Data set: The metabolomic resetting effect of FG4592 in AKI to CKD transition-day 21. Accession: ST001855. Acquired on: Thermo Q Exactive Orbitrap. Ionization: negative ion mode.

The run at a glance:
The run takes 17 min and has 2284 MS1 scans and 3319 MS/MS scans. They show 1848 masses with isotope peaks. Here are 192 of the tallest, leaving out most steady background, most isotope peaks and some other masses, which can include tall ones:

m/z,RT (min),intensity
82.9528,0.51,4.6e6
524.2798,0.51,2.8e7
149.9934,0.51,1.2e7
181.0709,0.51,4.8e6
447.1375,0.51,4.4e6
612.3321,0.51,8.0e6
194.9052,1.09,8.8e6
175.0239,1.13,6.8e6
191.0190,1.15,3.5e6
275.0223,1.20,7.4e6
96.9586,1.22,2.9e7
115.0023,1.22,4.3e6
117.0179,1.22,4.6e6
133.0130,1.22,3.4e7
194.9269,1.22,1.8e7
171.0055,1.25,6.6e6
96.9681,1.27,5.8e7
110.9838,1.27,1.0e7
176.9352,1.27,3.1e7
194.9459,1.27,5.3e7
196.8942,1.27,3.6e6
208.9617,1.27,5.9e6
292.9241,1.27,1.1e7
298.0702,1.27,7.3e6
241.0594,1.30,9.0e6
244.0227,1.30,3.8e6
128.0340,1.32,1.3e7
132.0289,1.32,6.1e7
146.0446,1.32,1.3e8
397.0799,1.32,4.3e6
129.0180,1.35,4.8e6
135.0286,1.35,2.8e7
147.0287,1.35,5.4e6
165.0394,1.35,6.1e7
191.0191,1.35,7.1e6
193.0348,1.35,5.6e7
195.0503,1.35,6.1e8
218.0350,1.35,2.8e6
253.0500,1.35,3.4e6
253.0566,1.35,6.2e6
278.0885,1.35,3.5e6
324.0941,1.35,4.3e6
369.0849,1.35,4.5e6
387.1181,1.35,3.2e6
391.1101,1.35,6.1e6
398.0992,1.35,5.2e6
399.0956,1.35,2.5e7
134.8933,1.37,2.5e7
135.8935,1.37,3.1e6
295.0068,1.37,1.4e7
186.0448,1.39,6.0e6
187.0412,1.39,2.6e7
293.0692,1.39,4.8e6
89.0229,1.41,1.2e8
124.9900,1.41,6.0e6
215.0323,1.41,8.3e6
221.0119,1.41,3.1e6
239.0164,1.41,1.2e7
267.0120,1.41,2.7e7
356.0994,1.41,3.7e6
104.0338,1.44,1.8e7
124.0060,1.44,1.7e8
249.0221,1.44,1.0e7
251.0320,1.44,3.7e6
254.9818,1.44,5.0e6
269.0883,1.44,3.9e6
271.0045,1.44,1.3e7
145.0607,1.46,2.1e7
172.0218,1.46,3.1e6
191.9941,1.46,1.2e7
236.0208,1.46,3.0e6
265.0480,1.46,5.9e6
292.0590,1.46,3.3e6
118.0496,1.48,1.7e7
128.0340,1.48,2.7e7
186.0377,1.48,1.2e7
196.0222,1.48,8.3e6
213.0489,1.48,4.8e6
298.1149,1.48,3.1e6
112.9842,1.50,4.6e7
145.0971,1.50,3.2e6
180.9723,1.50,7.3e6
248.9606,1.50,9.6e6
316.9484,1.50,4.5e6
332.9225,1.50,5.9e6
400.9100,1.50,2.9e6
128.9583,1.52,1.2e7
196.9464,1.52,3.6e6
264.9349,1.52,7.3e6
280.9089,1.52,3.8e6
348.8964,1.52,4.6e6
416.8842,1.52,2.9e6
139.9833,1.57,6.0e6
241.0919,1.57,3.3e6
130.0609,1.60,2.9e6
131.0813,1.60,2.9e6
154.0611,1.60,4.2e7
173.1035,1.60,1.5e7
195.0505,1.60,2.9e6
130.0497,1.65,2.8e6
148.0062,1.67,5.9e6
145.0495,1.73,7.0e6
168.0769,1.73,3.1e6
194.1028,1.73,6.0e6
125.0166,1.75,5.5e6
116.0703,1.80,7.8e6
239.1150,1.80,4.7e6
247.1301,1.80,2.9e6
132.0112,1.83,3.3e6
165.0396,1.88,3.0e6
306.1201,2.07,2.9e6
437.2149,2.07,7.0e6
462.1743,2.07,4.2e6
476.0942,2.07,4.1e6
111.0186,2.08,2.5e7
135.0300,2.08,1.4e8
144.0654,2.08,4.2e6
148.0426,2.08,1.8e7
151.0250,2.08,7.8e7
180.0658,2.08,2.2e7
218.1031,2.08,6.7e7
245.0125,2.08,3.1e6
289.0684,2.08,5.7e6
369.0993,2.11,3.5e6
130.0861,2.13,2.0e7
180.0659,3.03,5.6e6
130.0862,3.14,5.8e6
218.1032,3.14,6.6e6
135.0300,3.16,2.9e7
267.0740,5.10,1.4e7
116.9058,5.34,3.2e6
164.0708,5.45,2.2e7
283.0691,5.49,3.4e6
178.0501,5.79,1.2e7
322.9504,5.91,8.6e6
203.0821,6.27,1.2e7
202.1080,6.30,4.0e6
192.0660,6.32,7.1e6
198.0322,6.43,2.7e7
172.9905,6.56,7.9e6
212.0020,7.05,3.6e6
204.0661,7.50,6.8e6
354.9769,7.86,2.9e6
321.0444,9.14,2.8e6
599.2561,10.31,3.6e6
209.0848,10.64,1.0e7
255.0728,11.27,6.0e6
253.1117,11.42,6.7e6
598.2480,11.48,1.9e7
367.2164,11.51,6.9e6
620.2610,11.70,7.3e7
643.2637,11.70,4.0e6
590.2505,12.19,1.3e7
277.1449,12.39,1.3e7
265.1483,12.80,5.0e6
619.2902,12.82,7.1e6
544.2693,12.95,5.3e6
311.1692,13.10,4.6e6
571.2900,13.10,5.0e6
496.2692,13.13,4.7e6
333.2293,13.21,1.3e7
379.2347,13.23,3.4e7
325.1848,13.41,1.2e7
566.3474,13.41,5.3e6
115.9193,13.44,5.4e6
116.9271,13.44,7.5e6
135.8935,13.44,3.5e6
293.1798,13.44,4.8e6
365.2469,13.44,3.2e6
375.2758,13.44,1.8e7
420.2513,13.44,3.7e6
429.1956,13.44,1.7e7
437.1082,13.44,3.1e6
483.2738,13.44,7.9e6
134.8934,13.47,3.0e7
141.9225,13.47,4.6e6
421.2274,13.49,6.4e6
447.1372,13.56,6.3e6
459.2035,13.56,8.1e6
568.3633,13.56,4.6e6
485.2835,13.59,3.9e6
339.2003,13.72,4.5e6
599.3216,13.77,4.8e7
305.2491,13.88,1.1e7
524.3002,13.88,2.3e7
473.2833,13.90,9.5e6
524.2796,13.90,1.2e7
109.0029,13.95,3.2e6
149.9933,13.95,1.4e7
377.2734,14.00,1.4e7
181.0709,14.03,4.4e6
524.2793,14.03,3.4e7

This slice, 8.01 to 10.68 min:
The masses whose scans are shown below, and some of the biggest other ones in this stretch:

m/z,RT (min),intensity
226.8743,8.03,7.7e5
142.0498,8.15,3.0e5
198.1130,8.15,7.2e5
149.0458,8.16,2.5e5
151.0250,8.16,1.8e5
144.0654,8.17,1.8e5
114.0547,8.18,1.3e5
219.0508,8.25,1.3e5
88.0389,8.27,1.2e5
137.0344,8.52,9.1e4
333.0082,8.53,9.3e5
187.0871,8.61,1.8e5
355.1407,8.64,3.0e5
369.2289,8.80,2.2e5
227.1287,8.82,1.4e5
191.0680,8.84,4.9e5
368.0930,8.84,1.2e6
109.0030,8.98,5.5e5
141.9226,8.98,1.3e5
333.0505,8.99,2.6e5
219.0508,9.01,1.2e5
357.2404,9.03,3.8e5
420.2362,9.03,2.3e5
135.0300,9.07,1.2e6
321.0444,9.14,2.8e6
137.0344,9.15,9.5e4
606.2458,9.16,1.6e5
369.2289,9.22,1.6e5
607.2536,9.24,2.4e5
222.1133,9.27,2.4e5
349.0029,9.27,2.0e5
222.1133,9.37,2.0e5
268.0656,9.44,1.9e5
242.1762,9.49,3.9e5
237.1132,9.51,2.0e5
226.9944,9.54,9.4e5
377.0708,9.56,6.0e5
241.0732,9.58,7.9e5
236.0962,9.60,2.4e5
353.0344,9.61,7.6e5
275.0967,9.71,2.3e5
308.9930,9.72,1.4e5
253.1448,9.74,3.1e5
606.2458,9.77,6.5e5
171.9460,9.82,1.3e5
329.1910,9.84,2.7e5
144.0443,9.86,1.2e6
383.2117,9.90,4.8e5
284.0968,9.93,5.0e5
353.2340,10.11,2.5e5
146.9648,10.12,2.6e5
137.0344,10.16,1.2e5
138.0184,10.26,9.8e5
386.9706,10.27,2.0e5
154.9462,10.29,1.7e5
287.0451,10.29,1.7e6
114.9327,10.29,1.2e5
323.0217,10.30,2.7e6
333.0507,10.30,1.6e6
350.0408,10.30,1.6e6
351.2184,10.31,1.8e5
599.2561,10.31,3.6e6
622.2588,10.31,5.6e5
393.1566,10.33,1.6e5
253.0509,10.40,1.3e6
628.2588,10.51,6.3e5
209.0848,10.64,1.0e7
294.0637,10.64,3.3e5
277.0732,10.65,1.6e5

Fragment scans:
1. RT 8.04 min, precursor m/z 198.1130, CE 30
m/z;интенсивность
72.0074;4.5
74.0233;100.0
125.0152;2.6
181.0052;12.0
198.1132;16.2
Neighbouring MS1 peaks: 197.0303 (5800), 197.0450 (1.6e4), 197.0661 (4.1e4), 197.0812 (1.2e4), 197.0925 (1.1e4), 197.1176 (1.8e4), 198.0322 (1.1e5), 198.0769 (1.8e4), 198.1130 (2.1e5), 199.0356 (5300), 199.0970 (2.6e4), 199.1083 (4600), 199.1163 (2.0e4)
Likely formula C10H17NO3 ([M-H]-, ion C10H16NO3-).
Fragment ions:
  72.0074 C2H2NO2-
  74.0233 C2H4NO2-
  198.1132 C10H16NO3- precursor

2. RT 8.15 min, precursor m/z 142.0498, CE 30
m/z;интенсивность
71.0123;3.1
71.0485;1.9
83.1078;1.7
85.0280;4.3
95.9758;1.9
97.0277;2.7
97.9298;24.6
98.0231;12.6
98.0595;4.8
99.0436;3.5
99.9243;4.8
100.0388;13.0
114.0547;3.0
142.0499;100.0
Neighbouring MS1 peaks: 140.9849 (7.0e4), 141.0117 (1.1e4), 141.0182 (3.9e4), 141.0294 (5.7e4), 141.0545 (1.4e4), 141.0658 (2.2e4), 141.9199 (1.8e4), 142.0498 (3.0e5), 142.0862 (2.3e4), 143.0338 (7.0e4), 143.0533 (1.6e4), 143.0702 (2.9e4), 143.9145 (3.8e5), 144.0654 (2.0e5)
Likely formula C6H9NO3 ([M-H]-, ion C6H8NO3-).
Fragment ions:
  71.0123 C3H3O2- (loss of C3H5NO)
  71.0485 C4H7O- (loss of C2HNO2)
  85.0280 C4H5O2- (loss of C2H3NO)
  97.0277 C5H5O2- (loss of CH3NO)
  98.0231 C4H4NO2- (loss of C2H4O)
  98.0595 C5H8NO- (loss of CO2)
  99.0436 C5H7O2- (loss of HNCO)
  100.0388 C4H6NO2- (loss of C2H2O)
  114.0547 C5H8NO2- (loss of CO)
  142.0499 C6H8NO3- precursor

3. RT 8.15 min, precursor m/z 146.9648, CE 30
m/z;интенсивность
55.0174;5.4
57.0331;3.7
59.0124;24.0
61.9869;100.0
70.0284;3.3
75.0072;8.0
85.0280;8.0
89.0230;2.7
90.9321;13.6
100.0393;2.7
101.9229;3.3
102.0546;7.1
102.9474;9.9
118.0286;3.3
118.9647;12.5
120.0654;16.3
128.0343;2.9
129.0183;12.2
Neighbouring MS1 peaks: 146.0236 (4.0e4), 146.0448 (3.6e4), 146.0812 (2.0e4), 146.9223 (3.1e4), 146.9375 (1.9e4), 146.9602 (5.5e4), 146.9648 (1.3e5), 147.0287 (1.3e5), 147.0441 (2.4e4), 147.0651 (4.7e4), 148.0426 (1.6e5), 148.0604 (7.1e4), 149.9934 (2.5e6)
Not annotated. The spectrum may be mixed.

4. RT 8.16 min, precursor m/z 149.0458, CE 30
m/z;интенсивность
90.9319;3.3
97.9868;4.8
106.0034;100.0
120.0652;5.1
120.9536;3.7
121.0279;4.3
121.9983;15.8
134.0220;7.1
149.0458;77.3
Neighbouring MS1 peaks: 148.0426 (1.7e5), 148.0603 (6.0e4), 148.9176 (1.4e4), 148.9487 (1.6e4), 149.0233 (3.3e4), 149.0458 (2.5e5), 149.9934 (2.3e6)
Tentative composition C6H5N4O-.
Fragment ions:
  106.0034 C4N3O- (loss of C2H5N)
  149.0458 C6H5N4O- precursor

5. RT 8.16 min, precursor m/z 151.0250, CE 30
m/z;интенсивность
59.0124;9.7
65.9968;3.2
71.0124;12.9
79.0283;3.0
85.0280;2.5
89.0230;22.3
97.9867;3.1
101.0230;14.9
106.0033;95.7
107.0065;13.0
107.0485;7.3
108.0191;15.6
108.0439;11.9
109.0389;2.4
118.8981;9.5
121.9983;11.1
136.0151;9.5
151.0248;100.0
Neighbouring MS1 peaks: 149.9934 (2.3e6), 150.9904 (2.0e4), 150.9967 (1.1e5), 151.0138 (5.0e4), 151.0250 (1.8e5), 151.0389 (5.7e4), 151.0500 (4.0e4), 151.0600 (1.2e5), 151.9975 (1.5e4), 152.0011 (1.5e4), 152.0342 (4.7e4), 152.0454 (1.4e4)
Neutral losses: CH3NO to 106.0033. Ranked ion formulas (unconfirmed): C5H3N4O2- 0.65. Assuming C5H3N4O2-: fragment formulas: 121.9983 C4N3O2-, 108.0191 C4H2N3O-, 106.0033 C4N3O-. The spectrum may be mixed.

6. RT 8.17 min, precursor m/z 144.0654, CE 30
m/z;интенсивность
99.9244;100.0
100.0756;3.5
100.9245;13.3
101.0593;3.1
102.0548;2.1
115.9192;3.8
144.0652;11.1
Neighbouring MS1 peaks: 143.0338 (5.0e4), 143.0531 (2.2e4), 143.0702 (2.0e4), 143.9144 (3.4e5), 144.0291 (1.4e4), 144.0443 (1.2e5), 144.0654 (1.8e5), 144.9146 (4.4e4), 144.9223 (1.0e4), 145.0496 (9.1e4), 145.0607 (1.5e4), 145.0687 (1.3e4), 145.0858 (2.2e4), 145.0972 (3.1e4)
The ion is C6H10NO3-. Much of the strong signal is not assigned to this ion. The spectrum may be mixed.

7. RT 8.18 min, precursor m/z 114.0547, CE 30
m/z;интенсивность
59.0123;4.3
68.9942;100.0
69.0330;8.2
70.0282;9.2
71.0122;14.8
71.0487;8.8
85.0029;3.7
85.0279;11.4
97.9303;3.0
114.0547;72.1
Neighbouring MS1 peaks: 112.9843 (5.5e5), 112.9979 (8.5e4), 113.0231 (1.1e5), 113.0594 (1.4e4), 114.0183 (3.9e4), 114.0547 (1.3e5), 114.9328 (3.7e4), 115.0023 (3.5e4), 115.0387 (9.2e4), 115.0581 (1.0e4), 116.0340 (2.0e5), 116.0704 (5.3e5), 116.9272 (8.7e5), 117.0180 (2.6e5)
Likely formula C5H9NO2 ([M-H]-, ion C5H8NO2-). Much of the strong signal is not assigned to this ion.

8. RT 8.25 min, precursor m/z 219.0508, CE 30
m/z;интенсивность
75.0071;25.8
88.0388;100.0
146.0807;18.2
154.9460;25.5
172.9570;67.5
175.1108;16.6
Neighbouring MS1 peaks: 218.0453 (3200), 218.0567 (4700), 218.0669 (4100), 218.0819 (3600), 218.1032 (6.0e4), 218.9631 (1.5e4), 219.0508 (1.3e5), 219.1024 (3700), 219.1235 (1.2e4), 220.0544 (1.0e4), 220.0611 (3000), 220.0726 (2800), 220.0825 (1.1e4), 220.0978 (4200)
By mass alone: 88.0388 C3H6NO2-, 75.0071 C2H3O3-.

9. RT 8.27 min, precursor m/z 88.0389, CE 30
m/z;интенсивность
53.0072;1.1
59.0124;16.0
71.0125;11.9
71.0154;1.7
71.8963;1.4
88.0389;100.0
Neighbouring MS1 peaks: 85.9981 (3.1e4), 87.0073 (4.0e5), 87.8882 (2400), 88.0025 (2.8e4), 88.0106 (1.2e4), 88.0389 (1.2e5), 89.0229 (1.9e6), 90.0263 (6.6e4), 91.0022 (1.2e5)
Neutral losses: NH3 to 71.0125. Ranked ion formulas (unconfirmed): C3H6NO2- 0.62. The first would be C3H7NO2 as [M-H]-. Assuming C3H6NO2-: peaks explained: 71.0125 C3H3O2-, 59.0124 C2H3O2-.

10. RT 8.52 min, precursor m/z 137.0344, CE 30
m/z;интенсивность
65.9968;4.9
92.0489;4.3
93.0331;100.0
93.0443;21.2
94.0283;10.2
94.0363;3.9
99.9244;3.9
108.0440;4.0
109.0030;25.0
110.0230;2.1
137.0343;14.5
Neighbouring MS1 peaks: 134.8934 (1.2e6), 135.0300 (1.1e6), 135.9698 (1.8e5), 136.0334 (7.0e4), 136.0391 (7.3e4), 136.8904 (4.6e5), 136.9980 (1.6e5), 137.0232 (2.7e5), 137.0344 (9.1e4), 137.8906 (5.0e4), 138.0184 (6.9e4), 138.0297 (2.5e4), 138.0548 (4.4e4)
Likely formula C6H6N2O2 ([M-H]-, ion C6H5N2O2-). The spectrum may be mixed.

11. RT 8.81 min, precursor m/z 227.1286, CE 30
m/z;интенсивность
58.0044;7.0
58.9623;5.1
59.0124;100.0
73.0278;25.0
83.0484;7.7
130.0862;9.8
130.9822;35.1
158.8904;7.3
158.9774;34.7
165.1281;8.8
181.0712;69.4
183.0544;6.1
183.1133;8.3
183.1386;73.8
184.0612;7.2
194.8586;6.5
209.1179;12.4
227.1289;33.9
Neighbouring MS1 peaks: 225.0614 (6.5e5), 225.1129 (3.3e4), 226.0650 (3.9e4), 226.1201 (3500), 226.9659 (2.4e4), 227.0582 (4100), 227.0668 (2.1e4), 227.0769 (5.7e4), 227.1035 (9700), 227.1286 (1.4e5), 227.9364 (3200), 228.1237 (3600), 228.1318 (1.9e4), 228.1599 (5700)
Likely formula C12H20O4 ([M-H]-, ion C12H19O4-).
Fragment ions:
  59.0124 C2H3O2-
  73.0278 C3H5O2-
  83.0484 C5H7O-
  165.1281 C11H17O- (loss of CH2O3)
  183.1386 C11H19O2- (loss of CO2)
  209.1179 C12H17O3- (loss of H2O)
  227.1289 C12H19O4- precursor

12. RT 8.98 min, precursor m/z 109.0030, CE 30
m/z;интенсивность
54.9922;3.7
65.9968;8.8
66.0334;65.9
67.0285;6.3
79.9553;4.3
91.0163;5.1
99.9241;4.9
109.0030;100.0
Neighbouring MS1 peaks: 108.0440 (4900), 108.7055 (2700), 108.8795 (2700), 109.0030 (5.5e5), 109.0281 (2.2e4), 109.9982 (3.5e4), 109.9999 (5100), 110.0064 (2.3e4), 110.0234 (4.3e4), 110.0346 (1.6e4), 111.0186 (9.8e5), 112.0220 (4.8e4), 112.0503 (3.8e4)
Tentative composition C4HN2O2-. Possibly formed in the source.

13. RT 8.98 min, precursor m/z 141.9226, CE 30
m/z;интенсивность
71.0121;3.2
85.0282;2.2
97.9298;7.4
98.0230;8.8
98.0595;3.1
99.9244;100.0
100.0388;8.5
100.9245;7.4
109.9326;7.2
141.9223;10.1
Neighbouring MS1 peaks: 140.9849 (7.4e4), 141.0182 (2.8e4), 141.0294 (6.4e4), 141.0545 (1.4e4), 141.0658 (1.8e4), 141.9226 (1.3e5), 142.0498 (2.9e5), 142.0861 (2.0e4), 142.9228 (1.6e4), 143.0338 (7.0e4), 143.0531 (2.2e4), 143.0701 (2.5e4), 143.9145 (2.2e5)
Likely inorganic or metal-containing ion. A better scan would help confirm this. The spectrum may be mixed.

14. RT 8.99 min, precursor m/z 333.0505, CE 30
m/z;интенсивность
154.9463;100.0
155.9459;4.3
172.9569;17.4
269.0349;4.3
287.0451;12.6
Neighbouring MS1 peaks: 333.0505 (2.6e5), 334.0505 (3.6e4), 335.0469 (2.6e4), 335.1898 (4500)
Likely inorganic or metal-containing ion.

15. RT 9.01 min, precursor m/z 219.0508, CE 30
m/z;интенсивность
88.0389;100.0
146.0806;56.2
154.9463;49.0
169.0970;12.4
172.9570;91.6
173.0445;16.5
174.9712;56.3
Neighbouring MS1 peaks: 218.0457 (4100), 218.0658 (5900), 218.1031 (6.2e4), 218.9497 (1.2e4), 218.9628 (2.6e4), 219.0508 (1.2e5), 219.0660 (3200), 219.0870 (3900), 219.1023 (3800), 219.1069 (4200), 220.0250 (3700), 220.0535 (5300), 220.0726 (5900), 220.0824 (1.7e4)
Neutral losses: CH2O2 to 173.0445. By mass alone: 88.0389 C3H6NO2-.

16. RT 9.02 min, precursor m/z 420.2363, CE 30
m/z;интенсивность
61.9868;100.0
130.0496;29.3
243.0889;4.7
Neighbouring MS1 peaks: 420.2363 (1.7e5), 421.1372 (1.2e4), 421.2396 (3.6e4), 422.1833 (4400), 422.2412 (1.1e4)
Ranked ion formulas (unconfirmed): C20H38NO6S- 0.26.

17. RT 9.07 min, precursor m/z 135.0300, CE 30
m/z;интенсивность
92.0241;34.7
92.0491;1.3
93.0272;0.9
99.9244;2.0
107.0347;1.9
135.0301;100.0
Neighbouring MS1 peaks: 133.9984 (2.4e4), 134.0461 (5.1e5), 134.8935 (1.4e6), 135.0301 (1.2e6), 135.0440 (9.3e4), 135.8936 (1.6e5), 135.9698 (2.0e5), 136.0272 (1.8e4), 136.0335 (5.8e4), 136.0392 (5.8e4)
The ion is C5H3N4O-. A better scan would help confirm this. The spectrum may be mixed.
Fragment ions:
  92.0241 C4H2N3- (loss of HNCO)
  107.0347 C4H3N4- (loss of CO)
  135.0301 C5H3N4O- precursor

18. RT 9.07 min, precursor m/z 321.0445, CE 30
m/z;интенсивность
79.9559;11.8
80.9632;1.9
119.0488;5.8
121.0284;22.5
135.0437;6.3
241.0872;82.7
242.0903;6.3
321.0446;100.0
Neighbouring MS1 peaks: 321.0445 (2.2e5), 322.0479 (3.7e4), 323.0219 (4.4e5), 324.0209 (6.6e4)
Likely formula C15H14O6S ([M-H]-, ion C15H13O6S-). Class: Isoflavonoids.
Structure candidates for C15H14O6S [M-H]-, most likely first:
  O=S(=O)(O)Oc1ccc(C2COc3cc(O)ccc3C2)cc1 (0.50)
  O=S(=O)(O)Oc1ccc2c(c1)OCC(c1ccc(O)cc1)C2 (in silico) (0.03)
  something else (0.47)
Fragment ions:
  119.0488 C8H7O-
  121.0284 C7H5O2-
  135.0437 C8H7O2-
  241.0872 C15H13O3- (loss of SO3)

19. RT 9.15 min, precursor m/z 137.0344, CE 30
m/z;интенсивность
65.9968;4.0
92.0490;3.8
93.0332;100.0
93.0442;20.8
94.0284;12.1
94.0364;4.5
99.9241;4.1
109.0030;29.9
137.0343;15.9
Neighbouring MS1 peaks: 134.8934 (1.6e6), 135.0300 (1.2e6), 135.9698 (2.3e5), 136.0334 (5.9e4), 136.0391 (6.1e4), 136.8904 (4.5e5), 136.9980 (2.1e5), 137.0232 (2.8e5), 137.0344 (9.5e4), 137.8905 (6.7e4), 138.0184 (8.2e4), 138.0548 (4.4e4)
Tentative composition C6H5N2O2-. The spectrum may be mixed.

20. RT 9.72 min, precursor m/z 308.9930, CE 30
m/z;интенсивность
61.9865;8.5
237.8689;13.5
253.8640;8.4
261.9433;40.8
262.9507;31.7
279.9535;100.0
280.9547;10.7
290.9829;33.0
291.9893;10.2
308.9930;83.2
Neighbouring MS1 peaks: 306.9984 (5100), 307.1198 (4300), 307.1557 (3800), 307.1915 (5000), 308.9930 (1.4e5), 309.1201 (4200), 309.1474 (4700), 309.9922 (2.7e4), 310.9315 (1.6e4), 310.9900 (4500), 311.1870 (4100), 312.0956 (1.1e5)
Likely inorganic or metal-containing ion.

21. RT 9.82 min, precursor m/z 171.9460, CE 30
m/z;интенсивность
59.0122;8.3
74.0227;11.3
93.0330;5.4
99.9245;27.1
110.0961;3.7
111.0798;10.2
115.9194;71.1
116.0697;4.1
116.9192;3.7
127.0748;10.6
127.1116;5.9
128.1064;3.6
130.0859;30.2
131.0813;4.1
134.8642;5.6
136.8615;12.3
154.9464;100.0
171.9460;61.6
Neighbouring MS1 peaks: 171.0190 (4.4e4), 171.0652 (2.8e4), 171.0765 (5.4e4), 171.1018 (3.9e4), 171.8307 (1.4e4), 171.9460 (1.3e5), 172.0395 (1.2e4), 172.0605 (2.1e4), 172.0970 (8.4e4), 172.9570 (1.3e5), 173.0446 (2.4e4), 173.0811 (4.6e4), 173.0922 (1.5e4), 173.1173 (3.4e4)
Not annotated. The spectrum may be mixed.

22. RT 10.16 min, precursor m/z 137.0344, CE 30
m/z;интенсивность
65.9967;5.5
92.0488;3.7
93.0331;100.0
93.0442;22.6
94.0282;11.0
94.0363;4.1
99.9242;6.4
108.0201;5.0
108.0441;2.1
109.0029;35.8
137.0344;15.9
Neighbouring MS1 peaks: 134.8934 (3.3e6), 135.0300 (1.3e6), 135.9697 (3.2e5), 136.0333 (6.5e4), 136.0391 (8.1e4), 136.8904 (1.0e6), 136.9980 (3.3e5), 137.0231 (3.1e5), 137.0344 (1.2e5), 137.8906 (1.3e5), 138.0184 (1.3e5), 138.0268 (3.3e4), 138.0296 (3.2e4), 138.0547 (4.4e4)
Likely formula C6H6N2O2 ([M-H]-, ion C6H5N2O2-). The spectrum may be mixed.

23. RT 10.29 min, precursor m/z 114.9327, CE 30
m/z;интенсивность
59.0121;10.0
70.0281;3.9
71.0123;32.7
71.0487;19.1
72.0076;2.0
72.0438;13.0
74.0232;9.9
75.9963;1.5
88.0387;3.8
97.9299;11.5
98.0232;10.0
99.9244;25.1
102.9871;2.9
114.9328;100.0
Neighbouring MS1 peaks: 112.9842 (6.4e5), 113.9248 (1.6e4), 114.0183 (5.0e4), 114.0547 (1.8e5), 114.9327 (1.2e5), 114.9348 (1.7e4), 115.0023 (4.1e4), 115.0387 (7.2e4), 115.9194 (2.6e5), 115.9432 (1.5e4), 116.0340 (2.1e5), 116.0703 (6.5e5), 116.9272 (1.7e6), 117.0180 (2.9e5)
No annotation. The spectrum may be mixed.

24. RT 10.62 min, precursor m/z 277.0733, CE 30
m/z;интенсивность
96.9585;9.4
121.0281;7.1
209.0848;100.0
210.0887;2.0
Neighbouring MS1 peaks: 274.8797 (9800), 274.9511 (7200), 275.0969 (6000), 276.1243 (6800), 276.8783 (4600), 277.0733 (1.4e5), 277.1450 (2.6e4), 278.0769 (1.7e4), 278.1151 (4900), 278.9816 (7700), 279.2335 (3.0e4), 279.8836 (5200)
Ranked ion formulas (unconfirmed): C11H17O6S- 0.42.

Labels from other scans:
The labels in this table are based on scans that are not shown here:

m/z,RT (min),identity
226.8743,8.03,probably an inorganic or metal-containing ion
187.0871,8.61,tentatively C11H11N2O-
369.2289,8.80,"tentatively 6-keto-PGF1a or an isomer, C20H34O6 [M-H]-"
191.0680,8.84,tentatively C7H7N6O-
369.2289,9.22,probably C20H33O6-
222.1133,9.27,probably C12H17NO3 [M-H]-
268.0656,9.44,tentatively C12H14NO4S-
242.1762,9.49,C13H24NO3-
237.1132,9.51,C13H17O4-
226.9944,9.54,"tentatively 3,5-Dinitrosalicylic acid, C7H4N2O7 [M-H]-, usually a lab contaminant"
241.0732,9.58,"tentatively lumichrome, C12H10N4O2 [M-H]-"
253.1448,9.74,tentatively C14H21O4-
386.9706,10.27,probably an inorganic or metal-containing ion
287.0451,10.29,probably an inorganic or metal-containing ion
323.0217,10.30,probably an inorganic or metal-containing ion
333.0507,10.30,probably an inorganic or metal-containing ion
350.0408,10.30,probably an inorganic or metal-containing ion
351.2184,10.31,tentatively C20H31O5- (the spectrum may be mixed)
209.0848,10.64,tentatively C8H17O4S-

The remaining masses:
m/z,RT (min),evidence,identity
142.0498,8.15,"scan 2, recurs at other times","probably C6H9NO3 [M-H]- (perhaps background, or a peak's tail)"
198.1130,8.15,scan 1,probably C10H17NO3 [M-H]-
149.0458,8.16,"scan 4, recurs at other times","tentatively C6H5N4O- (perhaps background, or a peak's tail)"
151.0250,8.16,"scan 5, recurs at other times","unassigned (perhaps background, or a peak's tail)"
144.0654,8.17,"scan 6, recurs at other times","probably C6H10NO3- (the spectrum may be mixed) (perhaps background, or a peak's tail)"
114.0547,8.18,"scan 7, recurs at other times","probably C5H9NO2 [M-H]- (the spectrum may be mixed) (perhaps background, or a peak's tail)"
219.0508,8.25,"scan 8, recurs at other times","unassigned (perhaps background, or a peak's tail)"
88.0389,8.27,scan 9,unassigned
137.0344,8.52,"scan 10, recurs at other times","probably C6H6N2O2 [M-H]- (the spectrum may be mixed) (perhaps background, or a peak's tail)"
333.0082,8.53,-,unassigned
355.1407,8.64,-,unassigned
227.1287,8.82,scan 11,probably C12H20O4 [M-H]-
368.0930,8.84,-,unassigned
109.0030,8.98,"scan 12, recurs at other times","tentatively C4HN2O2- (perhaps background, or a peak's tail)"
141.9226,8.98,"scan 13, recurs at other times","probably an inorganic or metal-containing ion (perhaps background, or a peak's tail)"
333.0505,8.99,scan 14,probably an inorganic or metal-containing ion
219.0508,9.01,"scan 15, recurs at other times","unassigned (perhaps background, or a peak's tail)"
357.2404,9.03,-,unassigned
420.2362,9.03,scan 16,unassigned
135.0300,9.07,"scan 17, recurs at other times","probably C5H3N4O- (the spectrum may be mixed) (perhaps background, or a peak's tail)"
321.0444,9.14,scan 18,probably C15H14O6S [M-H]-
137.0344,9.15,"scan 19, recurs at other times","tentatively C6H5N2O2- (the spectrum may be mixed) (perhaps background, or a peak's tail)"
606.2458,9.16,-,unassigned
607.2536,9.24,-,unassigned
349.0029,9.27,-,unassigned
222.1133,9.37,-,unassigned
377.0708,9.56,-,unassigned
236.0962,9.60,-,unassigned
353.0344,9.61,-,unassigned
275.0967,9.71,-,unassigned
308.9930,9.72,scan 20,probably an inorganic or metal-containing ion
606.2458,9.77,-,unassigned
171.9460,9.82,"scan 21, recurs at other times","unassigned (perhaps background, or a peak's tail)"
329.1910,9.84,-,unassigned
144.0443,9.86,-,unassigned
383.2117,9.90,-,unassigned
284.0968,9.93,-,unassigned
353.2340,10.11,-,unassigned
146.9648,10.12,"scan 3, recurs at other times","unassigned (perhaps background, or a peak's tail)"
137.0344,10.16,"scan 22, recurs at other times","probably C6H6N2O2 [M-H]- (the spectrum may be mixed) (perhaps background, or a peak's tail)"
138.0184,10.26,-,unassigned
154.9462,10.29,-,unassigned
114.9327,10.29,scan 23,unassigned
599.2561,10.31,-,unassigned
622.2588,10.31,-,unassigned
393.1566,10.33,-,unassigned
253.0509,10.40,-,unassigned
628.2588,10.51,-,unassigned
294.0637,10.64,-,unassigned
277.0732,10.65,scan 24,unassigned